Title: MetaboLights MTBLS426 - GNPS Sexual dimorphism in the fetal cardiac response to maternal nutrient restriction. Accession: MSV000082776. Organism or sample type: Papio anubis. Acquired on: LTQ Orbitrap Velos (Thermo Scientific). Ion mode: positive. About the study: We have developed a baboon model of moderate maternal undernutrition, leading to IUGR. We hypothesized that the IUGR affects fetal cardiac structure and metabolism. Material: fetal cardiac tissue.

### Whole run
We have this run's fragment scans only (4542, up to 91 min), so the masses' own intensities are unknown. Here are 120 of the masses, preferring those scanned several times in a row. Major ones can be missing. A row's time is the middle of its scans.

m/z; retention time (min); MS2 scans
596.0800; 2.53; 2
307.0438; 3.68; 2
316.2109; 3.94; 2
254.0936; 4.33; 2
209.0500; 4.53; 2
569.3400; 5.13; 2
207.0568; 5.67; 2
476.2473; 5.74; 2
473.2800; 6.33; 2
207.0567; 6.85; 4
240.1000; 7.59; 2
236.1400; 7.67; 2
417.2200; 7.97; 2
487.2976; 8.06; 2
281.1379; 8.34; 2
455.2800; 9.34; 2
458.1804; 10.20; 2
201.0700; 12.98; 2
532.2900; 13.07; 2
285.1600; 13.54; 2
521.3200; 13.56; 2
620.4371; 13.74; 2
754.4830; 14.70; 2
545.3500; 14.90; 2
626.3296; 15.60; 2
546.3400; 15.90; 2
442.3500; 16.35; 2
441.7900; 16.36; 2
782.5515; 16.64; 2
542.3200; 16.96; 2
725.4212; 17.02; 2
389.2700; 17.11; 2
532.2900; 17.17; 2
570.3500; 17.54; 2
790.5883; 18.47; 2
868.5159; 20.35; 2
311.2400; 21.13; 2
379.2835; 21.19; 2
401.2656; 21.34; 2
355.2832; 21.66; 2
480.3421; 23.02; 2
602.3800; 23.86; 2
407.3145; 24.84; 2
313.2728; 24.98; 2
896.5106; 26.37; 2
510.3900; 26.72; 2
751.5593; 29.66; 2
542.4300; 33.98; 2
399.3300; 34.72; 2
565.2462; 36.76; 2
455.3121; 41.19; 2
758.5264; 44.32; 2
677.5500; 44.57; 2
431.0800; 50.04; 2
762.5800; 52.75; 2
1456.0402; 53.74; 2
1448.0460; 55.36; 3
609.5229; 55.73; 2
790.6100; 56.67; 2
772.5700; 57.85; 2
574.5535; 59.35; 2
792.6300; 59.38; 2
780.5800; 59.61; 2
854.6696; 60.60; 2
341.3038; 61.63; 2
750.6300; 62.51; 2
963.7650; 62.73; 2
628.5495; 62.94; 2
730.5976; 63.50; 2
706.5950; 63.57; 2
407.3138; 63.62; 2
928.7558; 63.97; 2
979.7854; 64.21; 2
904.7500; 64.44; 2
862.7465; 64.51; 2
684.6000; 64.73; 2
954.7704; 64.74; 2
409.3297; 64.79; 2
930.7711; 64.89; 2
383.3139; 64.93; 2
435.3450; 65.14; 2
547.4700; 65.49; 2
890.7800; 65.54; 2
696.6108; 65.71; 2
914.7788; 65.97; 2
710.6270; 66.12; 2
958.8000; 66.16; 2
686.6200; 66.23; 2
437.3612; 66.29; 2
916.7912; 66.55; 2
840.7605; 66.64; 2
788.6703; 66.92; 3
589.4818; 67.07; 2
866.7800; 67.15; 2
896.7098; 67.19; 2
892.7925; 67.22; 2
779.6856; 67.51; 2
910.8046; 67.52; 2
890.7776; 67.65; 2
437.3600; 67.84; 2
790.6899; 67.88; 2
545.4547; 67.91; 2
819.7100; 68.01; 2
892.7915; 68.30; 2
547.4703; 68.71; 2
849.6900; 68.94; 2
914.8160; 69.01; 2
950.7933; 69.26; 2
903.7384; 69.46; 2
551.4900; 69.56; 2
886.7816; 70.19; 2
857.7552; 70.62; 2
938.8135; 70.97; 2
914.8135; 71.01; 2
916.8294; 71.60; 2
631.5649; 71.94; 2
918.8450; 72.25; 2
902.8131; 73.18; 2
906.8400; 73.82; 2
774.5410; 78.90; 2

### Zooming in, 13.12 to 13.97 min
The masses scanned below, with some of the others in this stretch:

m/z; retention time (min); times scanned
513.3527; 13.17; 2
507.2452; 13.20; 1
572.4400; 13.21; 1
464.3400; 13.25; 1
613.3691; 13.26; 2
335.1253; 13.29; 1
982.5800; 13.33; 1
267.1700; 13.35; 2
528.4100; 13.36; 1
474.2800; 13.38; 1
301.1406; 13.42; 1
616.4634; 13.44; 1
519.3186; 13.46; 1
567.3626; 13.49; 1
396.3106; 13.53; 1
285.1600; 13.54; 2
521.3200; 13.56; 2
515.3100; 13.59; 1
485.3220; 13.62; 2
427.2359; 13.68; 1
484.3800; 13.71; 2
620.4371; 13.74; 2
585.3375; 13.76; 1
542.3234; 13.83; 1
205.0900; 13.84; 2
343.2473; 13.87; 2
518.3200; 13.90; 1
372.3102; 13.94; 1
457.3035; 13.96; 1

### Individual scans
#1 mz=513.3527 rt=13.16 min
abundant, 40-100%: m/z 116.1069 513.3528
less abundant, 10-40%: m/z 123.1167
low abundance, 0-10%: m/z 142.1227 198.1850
Formula candidates: C27H49N2O7+ 0.43. Low-mass fragments fit 123.1167 C9H15+.

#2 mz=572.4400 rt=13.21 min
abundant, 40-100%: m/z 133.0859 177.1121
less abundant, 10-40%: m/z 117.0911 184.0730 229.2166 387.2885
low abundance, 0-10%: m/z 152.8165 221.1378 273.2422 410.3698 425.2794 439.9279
Formula candidates: C34H58N3O4+ 0.20. Low-mass fragments fit 133.0859 C6H13O3+, 117.0911 C6H13O2+. Often a marker: 133.0859 (polyethylene glycol unit); isomers are possible.

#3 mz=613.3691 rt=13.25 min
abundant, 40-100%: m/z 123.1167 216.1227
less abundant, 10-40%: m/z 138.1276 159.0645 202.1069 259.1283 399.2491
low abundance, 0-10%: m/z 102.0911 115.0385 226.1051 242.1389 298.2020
Best ion formula, uncertain: C34H54NaO8+. A better scan would help confirm this. Some main peaks are unassigned, so the spectrum may be mixed.

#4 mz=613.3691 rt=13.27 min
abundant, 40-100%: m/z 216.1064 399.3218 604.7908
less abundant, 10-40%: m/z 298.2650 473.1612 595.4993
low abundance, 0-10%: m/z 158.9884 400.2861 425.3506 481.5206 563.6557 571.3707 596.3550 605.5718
Best ion formula, uncertain: C34H54NaO8+. Some main peaks are unassigned, so the spectrum may be mixed.

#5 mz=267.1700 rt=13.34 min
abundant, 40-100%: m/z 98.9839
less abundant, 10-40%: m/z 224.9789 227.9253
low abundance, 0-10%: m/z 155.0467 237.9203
Formula candidates: C12H28O4P+ 0.11.

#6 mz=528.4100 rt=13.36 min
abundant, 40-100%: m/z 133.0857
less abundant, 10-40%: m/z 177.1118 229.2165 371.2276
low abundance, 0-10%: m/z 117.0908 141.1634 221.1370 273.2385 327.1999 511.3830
Tentatively CCCCCCCCCCOCCOCCOCCOCCOCCOCCOCCOCCO or a related isomer (C26H54O9, [M+NH4]+). Likely class: Organooxygen compounds.
Annotated peaks:
117.0908 = C6H13O2+
133.0857 = C6H13O3+
141.1634 = C10H21+
177.1118 = C8H17O4+
221.1370 = C10H21O5+
229.2165 = C14H29O2+
327.1999 = C14H31O8+
371.2276 = C16H35O9+
511.3830 = C26H55O9+ loss of NH3

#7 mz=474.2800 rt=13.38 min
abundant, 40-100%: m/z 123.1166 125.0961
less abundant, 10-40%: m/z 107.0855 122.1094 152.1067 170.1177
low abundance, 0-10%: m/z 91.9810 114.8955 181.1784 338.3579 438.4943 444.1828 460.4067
Formula candidates: C20H45NO9P+ 0.23. Low-mass fragments fit 170.1177 C9H16NO2+, 125.0961 C8H13O+, 123.1166 C9H15+, 107.0855 C8H11+.

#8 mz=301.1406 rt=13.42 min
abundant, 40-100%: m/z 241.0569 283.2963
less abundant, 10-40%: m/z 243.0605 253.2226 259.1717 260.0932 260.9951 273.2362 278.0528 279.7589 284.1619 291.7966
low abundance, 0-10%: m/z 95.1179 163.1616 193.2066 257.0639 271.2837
The ion is C16H22NaO4+. Another ion of the same compound would help confirm this. Some main peaks are unassigned, so the spectrum may be mixed.

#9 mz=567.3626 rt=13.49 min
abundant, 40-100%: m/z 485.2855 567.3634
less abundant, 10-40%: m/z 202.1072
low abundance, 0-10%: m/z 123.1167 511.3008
Likely formula C30H50N2O8 ([M+H]+, ion C30H51N2O8+).
Annotated peaks:
123.1167 = C9H15+
202.1072 = C9H16NO4+
485.2855 = C24H41N2O8+ loss of C6H10
511.3008 = C26H43N2O8+ loss of C4H8
567.3634 = C30H51N2O8+ precursor

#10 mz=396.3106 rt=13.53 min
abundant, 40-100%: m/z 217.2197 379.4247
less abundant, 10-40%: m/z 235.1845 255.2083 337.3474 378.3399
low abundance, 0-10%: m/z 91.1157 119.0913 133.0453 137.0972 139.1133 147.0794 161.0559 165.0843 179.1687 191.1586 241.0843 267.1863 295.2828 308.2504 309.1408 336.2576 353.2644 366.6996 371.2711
Best ion formula, uncertain: C23H42NO4+. A better scan would help confirm this. Some main peaks are unassigned, so the spectrum may be mixed.

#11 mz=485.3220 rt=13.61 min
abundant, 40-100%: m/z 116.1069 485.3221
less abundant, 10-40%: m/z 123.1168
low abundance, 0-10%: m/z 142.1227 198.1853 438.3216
Best ion formula, uncertain: C25H45N2O7+.
Annotated peaks:
116.1069 = C6H14NO+
123.1168 = C9H15+
142.1227 = C8H16NO+
198.1853 = C12H24NO+
485.3221 = C25H45N2O7+ precursor

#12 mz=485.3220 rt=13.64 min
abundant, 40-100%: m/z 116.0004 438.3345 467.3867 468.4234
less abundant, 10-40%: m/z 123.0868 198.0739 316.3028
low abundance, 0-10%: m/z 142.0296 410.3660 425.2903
Best ion formula, uncertain: C25H45N2O7+. A better scan would help confirm this. Some main peaks are unassigned, so the spectrum may be mixed.

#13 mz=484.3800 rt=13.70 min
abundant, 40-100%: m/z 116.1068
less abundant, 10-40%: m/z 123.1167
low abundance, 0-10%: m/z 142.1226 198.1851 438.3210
Formula candidates: C28H54NO3S+ 0.32. Low-mass fragments fit 142.1226 C8H16NO+, 123.1167 C9H15+.

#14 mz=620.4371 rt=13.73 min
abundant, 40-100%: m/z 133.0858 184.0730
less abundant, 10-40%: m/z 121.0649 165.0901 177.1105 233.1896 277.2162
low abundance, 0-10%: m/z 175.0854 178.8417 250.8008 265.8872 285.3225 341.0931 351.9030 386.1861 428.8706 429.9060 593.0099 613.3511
Low-mass fragments fit 133.0858 C6H13O3+, 121.0649 C8H9O+. Often a marker: 133.0858 (polyethylene glycol unit); isomers are possible.

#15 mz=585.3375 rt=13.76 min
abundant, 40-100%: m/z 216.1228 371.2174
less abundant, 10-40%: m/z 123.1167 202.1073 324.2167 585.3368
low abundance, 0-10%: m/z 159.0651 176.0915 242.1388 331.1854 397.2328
Formula candidates: C29H49N2O10+ 0.15. Low-mass fragments fit 123.1167 C9H15+.

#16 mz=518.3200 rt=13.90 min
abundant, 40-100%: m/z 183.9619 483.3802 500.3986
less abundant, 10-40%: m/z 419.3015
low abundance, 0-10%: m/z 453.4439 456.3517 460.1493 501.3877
Best ion formula, uncertain: C24H50NNaO7P+. Some main peaks are unassigned, so the spectrum may be mixed.

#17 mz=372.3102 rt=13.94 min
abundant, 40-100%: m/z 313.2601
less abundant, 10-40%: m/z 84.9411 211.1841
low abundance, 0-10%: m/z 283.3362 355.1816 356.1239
Best ion formula, uncertain: C21H42NO4+.

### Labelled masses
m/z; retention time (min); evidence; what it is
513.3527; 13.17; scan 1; unknown
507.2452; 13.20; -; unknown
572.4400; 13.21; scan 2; unknown
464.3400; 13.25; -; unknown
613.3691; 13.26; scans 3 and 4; tentatively C34H54NaO8+ (the spectrum may be mixed)
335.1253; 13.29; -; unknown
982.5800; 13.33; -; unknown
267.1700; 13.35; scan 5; unknown
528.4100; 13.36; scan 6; tentatively CCCCCCCCCCOCCOCCOCCOCCOCCOCCOCCOCCO or an isomer, C26H54O9 [M+NH4]+, usually a lab contaminant
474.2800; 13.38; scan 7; unknown
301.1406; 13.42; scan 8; probably C16H22NaO4+ (the spectrum may be mixed)
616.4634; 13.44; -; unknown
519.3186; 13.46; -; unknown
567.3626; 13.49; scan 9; probably C30H50N2O8 [M+H]+
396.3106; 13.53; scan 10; tentatively C23H42NO4+ (the spectrum may be mixed)
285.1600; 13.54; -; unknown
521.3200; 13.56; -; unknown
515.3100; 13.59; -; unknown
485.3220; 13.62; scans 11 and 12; tentatively C25H45N2O7+
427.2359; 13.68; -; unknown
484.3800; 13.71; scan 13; unknown
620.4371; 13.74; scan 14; unknown
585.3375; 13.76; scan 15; unknown
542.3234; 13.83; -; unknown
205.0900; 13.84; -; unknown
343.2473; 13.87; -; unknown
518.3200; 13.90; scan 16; tentatively C24H50NNaO7P+ (the spectrum may be mixed)
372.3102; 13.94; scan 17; tentatively C21H42NO4+
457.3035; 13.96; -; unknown